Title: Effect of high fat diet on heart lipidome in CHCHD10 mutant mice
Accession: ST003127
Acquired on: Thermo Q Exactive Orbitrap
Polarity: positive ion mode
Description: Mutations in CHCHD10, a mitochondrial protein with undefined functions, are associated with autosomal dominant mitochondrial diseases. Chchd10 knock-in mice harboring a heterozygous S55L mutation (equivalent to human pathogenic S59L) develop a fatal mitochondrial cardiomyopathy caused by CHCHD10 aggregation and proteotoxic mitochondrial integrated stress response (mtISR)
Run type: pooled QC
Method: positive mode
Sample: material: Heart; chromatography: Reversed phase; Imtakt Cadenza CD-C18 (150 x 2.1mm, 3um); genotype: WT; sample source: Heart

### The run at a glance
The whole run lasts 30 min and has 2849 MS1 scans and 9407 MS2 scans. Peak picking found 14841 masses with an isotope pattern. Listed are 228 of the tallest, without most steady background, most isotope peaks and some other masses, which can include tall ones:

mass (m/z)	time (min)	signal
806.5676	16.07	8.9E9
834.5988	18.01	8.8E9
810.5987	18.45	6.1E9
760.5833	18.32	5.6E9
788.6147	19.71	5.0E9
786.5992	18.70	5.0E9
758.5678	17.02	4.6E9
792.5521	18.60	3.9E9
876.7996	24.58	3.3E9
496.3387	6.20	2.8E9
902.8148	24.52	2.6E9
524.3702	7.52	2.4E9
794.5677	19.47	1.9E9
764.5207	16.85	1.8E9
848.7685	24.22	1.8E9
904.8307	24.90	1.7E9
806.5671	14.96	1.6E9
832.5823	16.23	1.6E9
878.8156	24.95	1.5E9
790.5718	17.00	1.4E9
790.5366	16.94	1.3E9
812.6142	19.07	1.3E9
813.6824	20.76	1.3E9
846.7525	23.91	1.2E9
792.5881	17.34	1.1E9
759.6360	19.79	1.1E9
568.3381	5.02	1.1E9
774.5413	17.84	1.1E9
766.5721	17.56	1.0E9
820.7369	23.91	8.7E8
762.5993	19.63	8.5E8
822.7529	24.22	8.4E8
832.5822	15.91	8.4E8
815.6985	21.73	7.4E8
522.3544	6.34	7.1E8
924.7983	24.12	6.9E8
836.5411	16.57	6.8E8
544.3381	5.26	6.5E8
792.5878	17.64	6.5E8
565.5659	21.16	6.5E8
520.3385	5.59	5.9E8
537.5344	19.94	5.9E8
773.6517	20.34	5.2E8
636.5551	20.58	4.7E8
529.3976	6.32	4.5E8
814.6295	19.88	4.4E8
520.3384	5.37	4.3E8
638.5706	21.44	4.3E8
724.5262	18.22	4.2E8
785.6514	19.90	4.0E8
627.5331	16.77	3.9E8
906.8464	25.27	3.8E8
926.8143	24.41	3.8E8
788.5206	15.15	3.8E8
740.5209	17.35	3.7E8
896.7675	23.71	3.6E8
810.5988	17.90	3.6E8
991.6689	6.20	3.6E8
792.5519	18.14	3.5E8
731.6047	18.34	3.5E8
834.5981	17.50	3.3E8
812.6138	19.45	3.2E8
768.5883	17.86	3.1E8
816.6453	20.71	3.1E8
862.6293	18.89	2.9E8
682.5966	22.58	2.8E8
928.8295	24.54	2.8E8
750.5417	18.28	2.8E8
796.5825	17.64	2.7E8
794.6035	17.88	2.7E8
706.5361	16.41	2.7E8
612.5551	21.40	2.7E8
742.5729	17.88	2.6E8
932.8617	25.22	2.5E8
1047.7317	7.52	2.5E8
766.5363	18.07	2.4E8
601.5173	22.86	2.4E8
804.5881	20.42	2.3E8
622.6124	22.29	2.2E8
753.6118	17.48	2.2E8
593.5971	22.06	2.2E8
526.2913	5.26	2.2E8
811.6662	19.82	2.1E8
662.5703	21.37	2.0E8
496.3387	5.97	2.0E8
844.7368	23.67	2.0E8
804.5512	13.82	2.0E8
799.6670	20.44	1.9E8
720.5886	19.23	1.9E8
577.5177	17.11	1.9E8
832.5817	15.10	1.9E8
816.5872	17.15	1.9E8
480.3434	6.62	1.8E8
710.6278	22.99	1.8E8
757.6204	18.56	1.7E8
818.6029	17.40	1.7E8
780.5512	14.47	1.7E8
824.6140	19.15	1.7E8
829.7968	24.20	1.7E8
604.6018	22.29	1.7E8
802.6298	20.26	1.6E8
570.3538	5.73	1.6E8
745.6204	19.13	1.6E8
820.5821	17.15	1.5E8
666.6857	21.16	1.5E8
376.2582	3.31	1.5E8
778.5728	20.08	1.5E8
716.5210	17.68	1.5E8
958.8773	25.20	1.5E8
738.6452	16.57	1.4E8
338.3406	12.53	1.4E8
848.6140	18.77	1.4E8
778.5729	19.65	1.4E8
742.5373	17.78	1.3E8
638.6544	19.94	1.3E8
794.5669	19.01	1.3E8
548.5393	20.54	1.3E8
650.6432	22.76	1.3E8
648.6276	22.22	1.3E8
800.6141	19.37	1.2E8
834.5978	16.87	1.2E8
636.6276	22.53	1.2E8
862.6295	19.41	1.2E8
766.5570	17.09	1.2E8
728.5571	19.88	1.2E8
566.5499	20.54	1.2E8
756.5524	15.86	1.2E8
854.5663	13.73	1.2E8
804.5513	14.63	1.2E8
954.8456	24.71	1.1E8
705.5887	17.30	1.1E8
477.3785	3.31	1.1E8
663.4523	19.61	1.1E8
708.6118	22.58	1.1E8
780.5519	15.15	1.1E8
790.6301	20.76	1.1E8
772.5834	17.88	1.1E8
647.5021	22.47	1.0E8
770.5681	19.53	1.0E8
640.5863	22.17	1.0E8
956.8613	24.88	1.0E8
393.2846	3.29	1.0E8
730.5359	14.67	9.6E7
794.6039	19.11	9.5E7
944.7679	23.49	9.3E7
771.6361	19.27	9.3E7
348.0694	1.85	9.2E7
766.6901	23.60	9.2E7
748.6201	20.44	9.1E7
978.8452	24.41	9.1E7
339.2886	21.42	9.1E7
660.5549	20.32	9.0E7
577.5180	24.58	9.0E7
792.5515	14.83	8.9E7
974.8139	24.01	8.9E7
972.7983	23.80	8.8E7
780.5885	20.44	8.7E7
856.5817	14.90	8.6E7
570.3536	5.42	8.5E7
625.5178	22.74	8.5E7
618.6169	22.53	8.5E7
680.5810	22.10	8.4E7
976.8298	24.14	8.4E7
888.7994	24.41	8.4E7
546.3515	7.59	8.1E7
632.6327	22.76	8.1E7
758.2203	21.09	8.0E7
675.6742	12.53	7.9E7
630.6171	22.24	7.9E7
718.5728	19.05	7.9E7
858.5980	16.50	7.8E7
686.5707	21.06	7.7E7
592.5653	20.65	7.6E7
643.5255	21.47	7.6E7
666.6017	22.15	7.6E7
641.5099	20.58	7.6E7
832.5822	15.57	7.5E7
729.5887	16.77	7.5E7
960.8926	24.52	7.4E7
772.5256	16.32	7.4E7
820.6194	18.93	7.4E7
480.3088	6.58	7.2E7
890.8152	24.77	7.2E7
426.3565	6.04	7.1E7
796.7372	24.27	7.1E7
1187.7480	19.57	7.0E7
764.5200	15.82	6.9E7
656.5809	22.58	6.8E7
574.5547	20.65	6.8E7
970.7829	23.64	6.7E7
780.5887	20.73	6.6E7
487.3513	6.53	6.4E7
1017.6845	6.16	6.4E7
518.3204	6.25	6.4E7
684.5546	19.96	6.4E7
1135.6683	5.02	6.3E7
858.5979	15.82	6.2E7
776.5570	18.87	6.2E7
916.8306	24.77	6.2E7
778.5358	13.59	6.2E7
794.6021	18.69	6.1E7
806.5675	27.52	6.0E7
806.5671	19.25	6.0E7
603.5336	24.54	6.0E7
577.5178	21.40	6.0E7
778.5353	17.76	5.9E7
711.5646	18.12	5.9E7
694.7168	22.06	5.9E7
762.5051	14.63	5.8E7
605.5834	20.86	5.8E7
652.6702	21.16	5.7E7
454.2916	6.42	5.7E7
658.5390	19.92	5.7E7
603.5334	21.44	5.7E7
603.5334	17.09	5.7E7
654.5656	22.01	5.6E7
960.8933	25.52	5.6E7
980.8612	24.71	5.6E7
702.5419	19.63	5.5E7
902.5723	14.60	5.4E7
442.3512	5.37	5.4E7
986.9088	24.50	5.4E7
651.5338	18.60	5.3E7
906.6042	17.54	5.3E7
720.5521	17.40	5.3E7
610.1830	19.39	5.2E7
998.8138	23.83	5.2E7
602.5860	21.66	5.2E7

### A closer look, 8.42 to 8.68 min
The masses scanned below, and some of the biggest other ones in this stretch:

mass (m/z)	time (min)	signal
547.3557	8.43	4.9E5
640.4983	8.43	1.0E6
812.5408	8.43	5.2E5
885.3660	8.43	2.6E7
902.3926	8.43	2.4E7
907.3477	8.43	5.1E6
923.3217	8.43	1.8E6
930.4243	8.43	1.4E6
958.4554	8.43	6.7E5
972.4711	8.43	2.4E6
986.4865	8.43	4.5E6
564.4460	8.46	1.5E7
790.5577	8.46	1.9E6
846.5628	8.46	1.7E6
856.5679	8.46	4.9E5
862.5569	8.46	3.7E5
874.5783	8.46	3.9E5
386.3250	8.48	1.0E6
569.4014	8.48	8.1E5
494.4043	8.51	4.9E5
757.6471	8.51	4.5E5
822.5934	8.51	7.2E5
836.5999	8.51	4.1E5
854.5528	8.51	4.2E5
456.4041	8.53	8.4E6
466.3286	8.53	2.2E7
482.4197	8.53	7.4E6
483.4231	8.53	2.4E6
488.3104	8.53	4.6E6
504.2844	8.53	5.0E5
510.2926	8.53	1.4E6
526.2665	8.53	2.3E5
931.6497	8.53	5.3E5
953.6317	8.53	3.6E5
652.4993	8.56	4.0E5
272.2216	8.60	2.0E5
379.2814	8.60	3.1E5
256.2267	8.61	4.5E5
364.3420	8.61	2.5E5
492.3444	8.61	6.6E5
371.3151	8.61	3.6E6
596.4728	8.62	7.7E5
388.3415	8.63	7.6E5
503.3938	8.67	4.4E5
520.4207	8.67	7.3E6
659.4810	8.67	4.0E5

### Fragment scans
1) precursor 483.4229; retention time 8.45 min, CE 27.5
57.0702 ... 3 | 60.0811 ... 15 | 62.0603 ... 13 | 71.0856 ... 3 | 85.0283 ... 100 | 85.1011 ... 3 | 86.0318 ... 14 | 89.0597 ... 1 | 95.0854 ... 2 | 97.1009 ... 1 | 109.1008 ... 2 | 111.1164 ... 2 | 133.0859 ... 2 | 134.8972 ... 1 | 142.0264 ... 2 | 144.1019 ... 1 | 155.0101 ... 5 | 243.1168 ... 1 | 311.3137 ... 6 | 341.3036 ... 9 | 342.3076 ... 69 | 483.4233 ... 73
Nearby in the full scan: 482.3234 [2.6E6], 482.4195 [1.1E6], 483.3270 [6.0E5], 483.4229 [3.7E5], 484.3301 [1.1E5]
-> The ion is C29H56NO4+. Confidence 0.96. Class: Fatty Acyls. The selected precursor is its M+1 isotope peak. The spectrum may be mixed.

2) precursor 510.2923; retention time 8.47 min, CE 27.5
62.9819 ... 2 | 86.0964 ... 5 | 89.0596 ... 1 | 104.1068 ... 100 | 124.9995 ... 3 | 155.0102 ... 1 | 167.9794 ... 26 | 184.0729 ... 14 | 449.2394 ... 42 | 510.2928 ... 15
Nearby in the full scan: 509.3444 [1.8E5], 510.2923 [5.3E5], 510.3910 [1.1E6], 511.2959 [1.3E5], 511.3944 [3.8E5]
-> Candidate ion formulas, none certain: C27H41N3NaO5+, score 0.46. Low-mass fragments fit 104.1068 C5H14NO+, 86.0964 C5H12N+. Possible markers: 104.1068 (choline). The spectrum may be mixed.

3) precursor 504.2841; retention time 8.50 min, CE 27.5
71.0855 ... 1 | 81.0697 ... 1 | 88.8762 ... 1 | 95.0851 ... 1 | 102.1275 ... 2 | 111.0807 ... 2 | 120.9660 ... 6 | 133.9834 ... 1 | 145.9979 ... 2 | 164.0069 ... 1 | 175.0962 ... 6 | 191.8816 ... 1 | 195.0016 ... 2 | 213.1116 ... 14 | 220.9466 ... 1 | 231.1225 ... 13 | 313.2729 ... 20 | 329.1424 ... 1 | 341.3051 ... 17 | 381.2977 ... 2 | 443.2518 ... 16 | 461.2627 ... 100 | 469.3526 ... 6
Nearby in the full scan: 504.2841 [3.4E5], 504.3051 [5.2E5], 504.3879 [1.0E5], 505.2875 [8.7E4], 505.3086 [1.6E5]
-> The ion is C23H48KNO6P+. This ion alone may not settle the call. The spectrum may be mixed.

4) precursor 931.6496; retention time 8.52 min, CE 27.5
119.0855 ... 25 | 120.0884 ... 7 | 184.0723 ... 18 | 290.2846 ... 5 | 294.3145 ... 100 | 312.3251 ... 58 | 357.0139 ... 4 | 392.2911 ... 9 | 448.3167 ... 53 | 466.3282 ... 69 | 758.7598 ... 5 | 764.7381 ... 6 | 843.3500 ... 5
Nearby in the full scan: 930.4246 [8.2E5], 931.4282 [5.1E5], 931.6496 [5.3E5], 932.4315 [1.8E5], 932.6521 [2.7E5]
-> Appears at about the same time as scan 3, and the two masses fit one molecule, C23H48NO6P, as [M+K]+ there and [2M+H]+ here. That would make the ion C46H97N2O12P2+.
Peak assignments:
119.0855 C9H11+
290.2846 C20H36N+
294.3145 C20H40N+
312.3251 C20H42NO+
392.2911 C20H43NO4P+
448.3167 C23H47NO5P+
466.3282 C23H49NO6P+

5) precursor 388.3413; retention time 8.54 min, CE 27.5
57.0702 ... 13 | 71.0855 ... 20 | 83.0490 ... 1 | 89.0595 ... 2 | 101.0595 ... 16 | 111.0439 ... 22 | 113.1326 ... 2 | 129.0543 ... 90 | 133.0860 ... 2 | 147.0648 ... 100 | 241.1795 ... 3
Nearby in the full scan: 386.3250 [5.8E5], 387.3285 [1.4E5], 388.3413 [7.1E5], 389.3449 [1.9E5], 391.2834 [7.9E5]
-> The ion is C22H46NO4+. Confidence 1.00. Class: Fatty Acyls.
Peak assignments:
57.0702 C4H9+
71.0855 C5H11+
101.0595 C5H9O2+
111.0439 C6H7O2+
129.0543 C6H9O3+
147.0648 C6H11O4+

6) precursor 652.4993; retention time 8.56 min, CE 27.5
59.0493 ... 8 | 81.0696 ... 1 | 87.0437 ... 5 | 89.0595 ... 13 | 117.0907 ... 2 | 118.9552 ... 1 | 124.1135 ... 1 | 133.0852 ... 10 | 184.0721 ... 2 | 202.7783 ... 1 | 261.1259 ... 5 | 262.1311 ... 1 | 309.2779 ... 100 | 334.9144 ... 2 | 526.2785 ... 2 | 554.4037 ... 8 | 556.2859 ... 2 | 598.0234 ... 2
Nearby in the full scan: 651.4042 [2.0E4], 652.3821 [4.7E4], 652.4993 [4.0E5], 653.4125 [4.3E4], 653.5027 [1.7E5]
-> [M+NH4]+ of C34H66O10; a weak lead is CCCCCCCCC=CCCCCCCCC(=O)OCCOCCOCCOCCOCCOCCOCCOCCO or something close to it. Confidence 0.55. Class: Fatty Acyls.
Peak assignments:
59.0493 C3H7O+
87.0437 C4H7O2+
309.2779 C20H37O2+
554.4037 C31H56NO7+

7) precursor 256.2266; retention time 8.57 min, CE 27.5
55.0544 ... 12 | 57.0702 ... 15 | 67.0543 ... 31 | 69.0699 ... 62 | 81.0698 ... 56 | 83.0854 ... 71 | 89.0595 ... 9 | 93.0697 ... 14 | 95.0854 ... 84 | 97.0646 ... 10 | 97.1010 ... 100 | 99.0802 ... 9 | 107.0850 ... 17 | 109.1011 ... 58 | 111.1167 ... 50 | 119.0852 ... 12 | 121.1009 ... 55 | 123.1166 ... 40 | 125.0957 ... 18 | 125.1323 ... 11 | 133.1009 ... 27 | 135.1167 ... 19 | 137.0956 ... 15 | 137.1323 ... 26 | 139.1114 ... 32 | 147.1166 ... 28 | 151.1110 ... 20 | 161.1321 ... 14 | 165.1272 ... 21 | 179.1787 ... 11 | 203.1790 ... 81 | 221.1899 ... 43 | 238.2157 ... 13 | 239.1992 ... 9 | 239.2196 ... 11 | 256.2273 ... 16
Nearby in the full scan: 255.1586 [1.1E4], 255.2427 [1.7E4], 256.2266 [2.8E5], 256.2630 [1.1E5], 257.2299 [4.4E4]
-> The ion is C15H30NO2+. Confidence 0.99.
Peak assignments:
55.0544 C4H7+
57.0702 C4H9+ (C11H21NO2 lost)
67.0543 C5H7+ (C10H23NO2 lost)
69.0699 C5H9+ (C10H21NO2 lost)
81.0698 C6H9+ (C9H21NO2 lost)
83.0854 C6H11+ (C9H19NO2 lost)
93.0697 C7H9+
95.0854 C7H11+ (C8H19NO2 lost)
97.0646 C6H9O+ (C9H21NO lost)
97.1010 C7H13+ (C8H17NO2 lost)
99.0802 C6H11O+ (C9H19NO lost)
107.0850 C8H11+
109.1011 C8H13+ (C7H17NO2 lost)
111.1167 C8H15+ (C7H15NO2 lost)
119.0852 C9H11+
121.1009 C9H13+
123.1166 C9H15+ (C6H15NO2 lost)
125.0957 C8H13O+ (C7H17NO lost)
125.1323 C9H17+ (C6H13NO2 lost)
133.1009 C10H13+
135.1167 C10H15+
137.0956 C9H13O+
137.1323 C10H17+ (C5H13NO2 lost)
139.1114 C9H15O+ (C6H15NO lost)
161.1321 C12H17+
179.1787 C13H23+ (C2H7NO2 lost)
203.1790 C15H23+ (2 H2O + NH3 lost)
221.1899 C15H25O+ (H2O + NH3 lost)
238.2157 C15H28NO+ (H2O lost)
239.1992 C15H27O2+ (NH3 lost)
256.2273 C15H30NO2+ precursor

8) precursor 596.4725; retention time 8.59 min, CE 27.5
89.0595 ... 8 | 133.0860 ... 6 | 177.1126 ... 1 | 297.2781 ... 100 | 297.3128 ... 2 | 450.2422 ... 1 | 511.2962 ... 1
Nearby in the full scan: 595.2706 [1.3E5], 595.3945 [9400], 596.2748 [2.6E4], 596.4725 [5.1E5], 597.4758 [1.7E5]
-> Ion C31H66NO9+, likely [M+NH4]+ of C31H62O9; structure open. Confidence 0.91. Class: Fatty Acyls.
Possible structures for C31H62O9 [M+NH4]+ (probability):
CCCCCCCCCCCCCCCCC(=O)OCCOCCOCCOCCOCCOCCOCCO (in silico): 0.20
none of these: 0.80
Peak assignments:
297.2781 C19H37O2+

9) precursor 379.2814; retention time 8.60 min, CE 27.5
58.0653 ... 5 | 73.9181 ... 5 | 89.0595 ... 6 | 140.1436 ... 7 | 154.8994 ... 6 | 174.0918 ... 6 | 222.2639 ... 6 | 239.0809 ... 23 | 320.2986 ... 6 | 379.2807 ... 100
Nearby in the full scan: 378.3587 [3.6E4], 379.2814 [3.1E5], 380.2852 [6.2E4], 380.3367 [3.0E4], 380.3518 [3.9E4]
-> Low-mass fragments fit 140.1436 C9H18N+, 89.0595 C4H9O2+, 58.0653 C3H8N+. Possible markers: 89.0595 (polyethylene glycol unit).

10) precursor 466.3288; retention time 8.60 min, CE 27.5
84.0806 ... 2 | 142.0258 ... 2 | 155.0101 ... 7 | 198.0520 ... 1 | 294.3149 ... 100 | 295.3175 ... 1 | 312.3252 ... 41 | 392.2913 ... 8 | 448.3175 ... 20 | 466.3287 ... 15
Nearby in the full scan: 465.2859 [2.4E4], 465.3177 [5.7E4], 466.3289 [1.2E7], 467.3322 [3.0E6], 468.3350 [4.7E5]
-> Comes out with scan 3, and together they fit one molecule, C23H48NO6P, as [M+K]+ there and [M+H]+ here. The ion is then C23H49NO6P+.
Peak assignments:
155.0101 C3H8O5P+
294.3149 C20H40N+ (C3H9O6P lost)
312.3252 C20H42NO+ (C3H7O5P lost)
392.2913 C20H43NO4P+ (C3H6O2 lost)
448.3175 C23H47NO5P+ (H2O lost)
466.3287 C23H49NO6P+ precursor

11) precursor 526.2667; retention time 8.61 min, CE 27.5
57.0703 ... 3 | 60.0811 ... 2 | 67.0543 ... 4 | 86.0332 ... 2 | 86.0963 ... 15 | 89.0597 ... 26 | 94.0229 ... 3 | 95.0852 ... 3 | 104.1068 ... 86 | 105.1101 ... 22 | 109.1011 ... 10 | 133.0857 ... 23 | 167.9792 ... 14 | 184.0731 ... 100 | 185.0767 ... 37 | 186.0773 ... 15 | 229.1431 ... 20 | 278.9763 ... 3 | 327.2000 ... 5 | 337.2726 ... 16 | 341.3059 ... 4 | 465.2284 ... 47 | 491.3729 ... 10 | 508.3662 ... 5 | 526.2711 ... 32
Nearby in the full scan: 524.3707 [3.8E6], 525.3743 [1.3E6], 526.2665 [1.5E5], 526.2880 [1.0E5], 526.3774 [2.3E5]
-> Ion formula probably C23H47KNNaO6P+. This ion alone may not settle the call. Confidence 0.70. The spectrum may be mixed.
Peak assignments:
86.0963 C5H12N+
104.1068 C5H14NO+
109.1011 C8H13+
526.2711 C23H47KNNaO6P+ precursor

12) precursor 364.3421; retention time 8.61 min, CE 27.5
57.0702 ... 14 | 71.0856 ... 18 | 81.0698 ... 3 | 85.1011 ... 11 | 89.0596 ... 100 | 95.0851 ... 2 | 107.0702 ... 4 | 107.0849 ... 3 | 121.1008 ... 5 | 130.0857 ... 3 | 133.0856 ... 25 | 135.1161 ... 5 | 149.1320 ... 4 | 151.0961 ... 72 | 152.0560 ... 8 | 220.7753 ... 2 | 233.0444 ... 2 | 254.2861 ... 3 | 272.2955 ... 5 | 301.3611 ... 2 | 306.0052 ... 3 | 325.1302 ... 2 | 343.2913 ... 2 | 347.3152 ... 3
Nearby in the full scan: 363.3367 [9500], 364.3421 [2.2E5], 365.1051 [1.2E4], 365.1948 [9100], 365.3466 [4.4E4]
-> [M+NH4]+ of C20H42O4; a weak lead is 2-[2-(2-tetradecoxyethoxy)ethoxy]ethanol, CCCCCCCCCCCCCCOCCOCCOCCO or something close to it. Confidence 0.58. Class: Organooxygen compounds.
Peak assignments:
57.0702 C4H9+
71.0856 C5H11+
85.1011 C6H13+
107.0702 C4H11O3+
121.1008 C9H13+
135.1161 C10H15+
151.0961 C6H15O4+

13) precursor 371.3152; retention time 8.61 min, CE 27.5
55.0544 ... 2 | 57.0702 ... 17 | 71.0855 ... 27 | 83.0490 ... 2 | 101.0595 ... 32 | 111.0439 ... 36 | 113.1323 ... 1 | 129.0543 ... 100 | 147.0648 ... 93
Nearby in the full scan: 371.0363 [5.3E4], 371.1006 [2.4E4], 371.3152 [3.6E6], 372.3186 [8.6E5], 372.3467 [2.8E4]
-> C22H42O4, seen as [M+H]+. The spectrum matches Di(2-ethylhexyl) adipate, CCCCC(CC)COC(=O)CCCCC(=O)OCC(CC)CCCC (MSI level 2). (Lipids and lipid-like molecules > Fatty Acyls).
Peak assignments:
55.0544 C4H7+
57.0702 C4H9+
71.0855 C5H11+
101.0595 C5H9O2+
111.0439 C6H7O2+
129.0543 C6H9O3+
147.0648 C6H11O4+

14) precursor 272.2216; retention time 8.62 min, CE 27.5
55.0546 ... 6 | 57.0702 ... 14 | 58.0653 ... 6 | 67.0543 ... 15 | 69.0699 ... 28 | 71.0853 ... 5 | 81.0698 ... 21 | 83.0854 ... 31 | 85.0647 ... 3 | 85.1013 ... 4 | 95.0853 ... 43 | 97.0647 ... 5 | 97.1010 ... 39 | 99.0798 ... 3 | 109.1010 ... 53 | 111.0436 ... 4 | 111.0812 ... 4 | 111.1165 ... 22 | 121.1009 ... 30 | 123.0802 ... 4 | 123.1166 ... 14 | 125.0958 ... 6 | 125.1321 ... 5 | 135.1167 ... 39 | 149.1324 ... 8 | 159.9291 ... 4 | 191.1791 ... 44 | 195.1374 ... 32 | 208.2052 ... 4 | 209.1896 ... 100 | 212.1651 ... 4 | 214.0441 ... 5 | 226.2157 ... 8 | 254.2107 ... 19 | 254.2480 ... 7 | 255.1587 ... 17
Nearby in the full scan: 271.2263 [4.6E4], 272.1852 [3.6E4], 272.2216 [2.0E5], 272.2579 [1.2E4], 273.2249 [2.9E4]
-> The ion is C15H30NO3+. Confidence 1.00.
Peak assignments:
55.0546 C4H7+
57.0702 C4H9+
58.0653 C3H8N+
67.0543 C5H7+
69.0699 C5H9+
71.0853 C5H11+
81.0698 C6H9+ (C9H21NO3 lost)
83.0854 C6H11+ (C9H19NO3 lost)
85.1013 C6H13+ (C9H17NO3 lost)
95.0853 C7H11+ (C8H19NO3 lost)
97.0647 C6H9O+ (C9H21NO2 lost)
97.1010 C7H13+ (C8H17NO3 lost)
109.1010 C8H13+ (C7H17NO3 lost)
111.0436 C6H7O2+
111.1165 C8H15+ (C7H15NO3 lost)
121.1009 C9H13+
123.0802 C8H11O+
123.1166 C9H15+ (C6H15NO3 lost)
125.0958 C8H13O+ (C7H17NO2 lost)
125.1321 C9H17+ (C6H13NO3 lost)
135.1167 C10H15+
149.1324 C11H17+
191.1791 C14H23+
195.1374 C12H19O2+
209.1896 C14H25O+ (CH5NO2 lost)
212.1651 C12H22NO2+ (C3H8O lost)
226.2157 C14H28NO+ (CH2O2 lost)
254.2107 C15H28NO2+ (H2O lost)

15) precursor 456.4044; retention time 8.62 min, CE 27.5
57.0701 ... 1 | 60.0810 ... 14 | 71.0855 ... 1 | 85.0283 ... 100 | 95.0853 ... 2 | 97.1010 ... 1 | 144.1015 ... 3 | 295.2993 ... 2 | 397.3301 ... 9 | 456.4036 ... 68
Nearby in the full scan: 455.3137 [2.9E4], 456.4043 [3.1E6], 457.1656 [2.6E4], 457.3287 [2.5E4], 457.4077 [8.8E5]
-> Lipid: CAR 20:0 (C27H53NO4, [M+H]+).
Peak assignments:
60.0810 C3H10N+
85.0283 C4H5O2+
397.3301 C24H45O4+ (C3H9N lost)
456.4036 C27H54NO4+ precursor

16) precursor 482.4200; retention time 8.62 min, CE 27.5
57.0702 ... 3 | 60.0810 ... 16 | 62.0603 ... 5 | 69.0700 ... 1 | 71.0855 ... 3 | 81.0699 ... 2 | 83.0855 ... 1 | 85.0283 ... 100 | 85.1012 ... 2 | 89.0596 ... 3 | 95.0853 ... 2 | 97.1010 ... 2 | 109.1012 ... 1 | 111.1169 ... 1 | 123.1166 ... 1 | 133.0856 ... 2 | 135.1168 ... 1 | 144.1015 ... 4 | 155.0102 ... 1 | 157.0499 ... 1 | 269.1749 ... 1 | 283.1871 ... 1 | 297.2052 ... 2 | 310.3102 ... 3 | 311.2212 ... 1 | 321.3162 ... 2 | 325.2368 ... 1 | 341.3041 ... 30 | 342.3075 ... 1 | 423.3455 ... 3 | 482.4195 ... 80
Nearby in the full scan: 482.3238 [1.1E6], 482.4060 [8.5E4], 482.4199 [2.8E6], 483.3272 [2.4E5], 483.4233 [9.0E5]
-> [M+H]+ of CAR 22:1, C29H55NO4 (rule-based lipid annotation). The chain is known only by its carbons and double bonds.
Peak assignments:
60.0810 C3H10N+
62.0603 C2H8NO+
85.0283 C4H5O2+
341.3041 C21H41O3+ (C8H15NO lost)
482.4195 C29H56NO4+ precursor

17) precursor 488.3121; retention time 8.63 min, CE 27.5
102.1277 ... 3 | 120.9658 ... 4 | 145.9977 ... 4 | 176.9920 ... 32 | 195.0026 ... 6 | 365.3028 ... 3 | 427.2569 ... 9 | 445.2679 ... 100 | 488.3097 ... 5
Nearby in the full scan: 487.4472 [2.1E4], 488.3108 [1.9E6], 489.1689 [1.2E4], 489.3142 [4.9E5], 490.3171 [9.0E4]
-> Comes out with scan 10, and together they fit one molecule, C23H48NO6P, as [M+H]+ there and [M+Na]+ here. Likely the lipid LPE O-18:1 (C23H48NO6P, [M+Na]+). Confidence 0.72.
Peak assignments:
145.9977 C2H6NNaO3P+
176.9920 C3H7NaO5P+
195.0026 C3H9NaO6P+
427.2569 C21H41NaO5P+ (C2H7NO lost)
445.2679 C21H43NaO6P+ (C2H5N lost)
488.3097 C23H48NNaO6P+ precursor

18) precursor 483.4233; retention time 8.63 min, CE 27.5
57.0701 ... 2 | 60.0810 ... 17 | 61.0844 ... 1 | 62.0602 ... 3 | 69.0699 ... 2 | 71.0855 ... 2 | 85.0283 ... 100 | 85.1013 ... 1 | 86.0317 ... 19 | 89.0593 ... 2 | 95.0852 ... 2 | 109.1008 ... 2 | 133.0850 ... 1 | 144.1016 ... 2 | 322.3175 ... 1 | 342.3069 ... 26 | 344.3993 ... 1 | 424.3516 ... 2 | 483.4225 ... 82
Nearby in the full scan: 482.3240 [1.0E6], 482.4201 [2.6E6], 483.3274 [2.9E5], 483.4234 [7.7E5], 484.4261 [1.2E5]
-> The ion is C29H56NO4+. Confidence 0.96. Class: Fatty Acyls. The selected precursor is its M+1 isotope peak.

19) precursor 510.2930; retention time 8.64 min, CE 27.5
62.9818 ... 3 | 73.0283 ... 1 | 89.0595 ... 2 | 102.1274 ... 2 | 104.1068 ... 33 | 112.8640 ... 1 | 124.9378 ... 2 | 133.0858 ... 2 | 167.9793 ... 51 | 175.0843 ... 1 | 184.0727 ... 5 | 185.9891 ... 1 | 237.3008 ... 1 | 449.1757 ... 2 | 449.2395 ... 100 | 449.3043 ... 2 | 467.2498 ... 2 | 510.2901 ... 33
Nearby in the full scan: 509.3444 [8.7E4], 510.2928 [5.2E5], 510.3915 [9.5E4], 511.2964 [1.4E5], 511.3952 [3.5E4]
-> Elutes with scan 17, and the two masses fit one molecule, C23H48NO6P, as [M+Na]+ there and [M+2Na-H]+ here. Going by this scan only: Candidate ion formulas, none certain: C27H41N3NaO5+, score 0.17. Low-mass fragments fit 104.1068 C5H14NO+. Possible markers: 104.1068 (choline).

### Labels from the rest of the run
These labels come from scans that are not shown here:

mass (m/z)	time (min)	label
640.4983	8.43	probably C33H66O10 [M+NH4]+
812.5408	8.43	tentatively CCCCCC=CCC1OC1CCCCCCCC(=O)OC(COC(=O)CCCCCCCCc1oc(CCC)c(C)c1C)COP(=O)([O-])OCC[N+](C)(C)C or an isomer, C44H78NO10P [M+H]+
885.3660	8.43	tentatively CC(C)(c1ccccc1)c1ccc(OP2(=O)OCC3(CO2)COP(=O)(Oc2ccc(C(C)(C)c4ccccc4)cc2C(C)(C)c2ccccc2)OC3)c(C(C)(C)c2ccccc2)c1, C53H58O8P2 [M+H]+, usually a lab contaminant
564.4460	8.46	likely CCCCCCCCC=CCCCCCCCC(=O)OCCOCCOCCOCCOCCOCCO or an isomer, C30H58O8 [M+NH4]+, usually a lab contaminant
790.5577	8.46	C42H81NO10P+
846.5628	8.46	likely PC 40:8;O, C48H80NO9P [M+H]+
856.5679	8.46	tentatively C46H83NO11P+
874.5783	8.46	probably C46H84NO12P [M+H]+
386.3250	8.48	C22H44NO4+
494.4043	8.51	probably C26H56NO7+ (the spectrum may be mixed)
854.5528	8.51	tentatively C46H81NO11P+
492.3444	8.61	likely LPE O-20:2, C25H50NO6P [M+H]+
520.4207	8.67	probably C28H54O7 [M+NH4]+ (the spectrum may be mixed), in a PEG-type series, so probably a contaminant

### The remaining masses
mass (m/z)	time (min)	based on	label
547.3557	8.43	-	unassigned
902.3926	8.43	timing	probably [M+NH4]+ of the molecule that gives 885.3660 (C53H58O8P2), usually a lab contaminant
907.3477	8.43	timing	probably [M+Na]+ of the molecule that gives 885.3660 (C53H58O8P2), usually a lab contaminant
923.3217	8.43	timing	probably [M+K]+ of the molecule that gives 885.3660 (C53H58O8P2), usually a lab contaminant
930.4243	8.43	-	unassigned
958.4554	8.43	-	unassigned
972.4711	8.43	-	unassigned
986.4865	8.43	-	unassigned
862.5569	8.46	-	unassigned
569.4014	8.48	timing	probably [M+Na]+ of the molecule that gives 564.4460 (likely CCCCCCCCC=CCCCCCCCC(=O)OCCOCCOCCOCCOCCOCCO or an isomer), usually a lab contaminant
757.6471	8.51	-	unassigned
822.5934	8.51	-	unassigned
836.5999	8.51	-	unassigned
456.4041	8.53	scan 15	CAR 20:0, C27H53NO4 [M+H]+
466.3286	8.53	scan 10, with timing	probably [M+H]+ of the molecule that gives 488.3104 (likely LPE O-18:1)
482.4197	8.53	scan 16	CAR 22:1, C29H55NO4 [M+H]+
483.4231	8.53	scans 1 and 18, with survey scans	probably an isotope peak of 482.4197
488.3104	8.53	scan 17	likely LPE O-18:1, C23H48NO6P [M+Na]+
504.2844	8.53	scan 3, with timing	probably [M+K]+ of the molecule that gives 488.3104 (likely LPE O-18:1)
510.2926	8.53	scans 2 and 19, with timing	probably [M+2Na-H]+ of the molecule that gives 488.3104 (likely LPE O-18:1)
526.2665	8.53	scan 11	tentatively C23H47KNNaO6P+ (the spectrum may be mixed)
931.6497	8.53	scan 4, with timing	probably [2M+H]+ of the molecule that gives 488.3104 (likely LPE O-18:1)
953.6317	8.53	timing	probably [2M+Na]+ of the molecule that gives 488.3104 (likely LPE O-18:1)
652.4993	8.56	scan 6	tentatively CCCCCCCCC=CCCCCCCCC(=O)OCCOCCOCCOCCOCCOCCOCCOCCO or an isomer, C34H66O10 [M+NH4]+, usually a lab contaminant
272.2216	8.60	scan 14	C15H30NO3+
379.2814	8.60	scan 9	unassigned
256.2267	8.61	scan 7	C15H30NO2+
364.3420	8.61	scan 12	tentatively 2-[2-(2-tetradecoxyethoxy)ethoxy]ethanol or an isomer, C20H42O4 [M+NH4]+, usually a lab contaminant
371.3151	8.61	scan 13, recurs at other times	putatively Di(2-ethylhexyl) adipate, C22H42O4 [M+H]+, usually a lab contaminant (perhaps background, or a peak's tail)
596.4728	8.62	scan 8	probably C31H62O9 [M+NH4]+
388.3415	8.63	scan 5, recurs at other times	C22H46NO4+ (perhaps background, or a peak's tail)
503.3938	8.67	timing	probably [M+H]+ of the molecule that gives 520.4207 (C28H54O7), in a PEG-type series, so probably a contaminant
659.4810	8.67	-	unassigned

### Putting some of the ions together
- At 8.43 min, 4 masses probably come from one molecule, tentatively CC(C)(c1ccccc1)c1ccc(OP2(=O)OCC3(CO2)COP(=O)(Oc2ccc(C(C)(C)c4ccccc4)cc2C(C)(C)c2ccccc2)OC3)c(C(C)(C)c2ccccc2)c1 (C53H58O8P2), usually a lab contaminant: 885.3660 [M+H]+, 907.3477 [M+Na]+, 902.3926 [M+NH4]+ and 923.3217 [M+K]+.
- At 8.46 min, 2 masses probably come from one molecule, likely CCCCCCCCC=CCCCCCCCC(=O)OCCOCCOCCOCCOCCOCCO or an isomer (C30H58O8), usually a lab contaminant: 564.4460 [M+NH4]+ and 569.4014 [M+Na]+.
- At 8.53 min, 6 masses probably come from one molecule, likely LPE O-18:1 (C23H48NO6P): 488.3104 [M+Na]+, 466.3286 [M+H]+, 504.2844 [M+K]+, 510.2926 [M+2Na-H]+, 931.6497 [2M+H]+ and 953.6317 [2M+Na]+.
- At 8.67 min, 2 masses probably come from one molecule, C28H54O7, in a PEG-type series, so probably a contaminant: 520.4207 [M+NH4]+ and 503.3938 [M+H]+.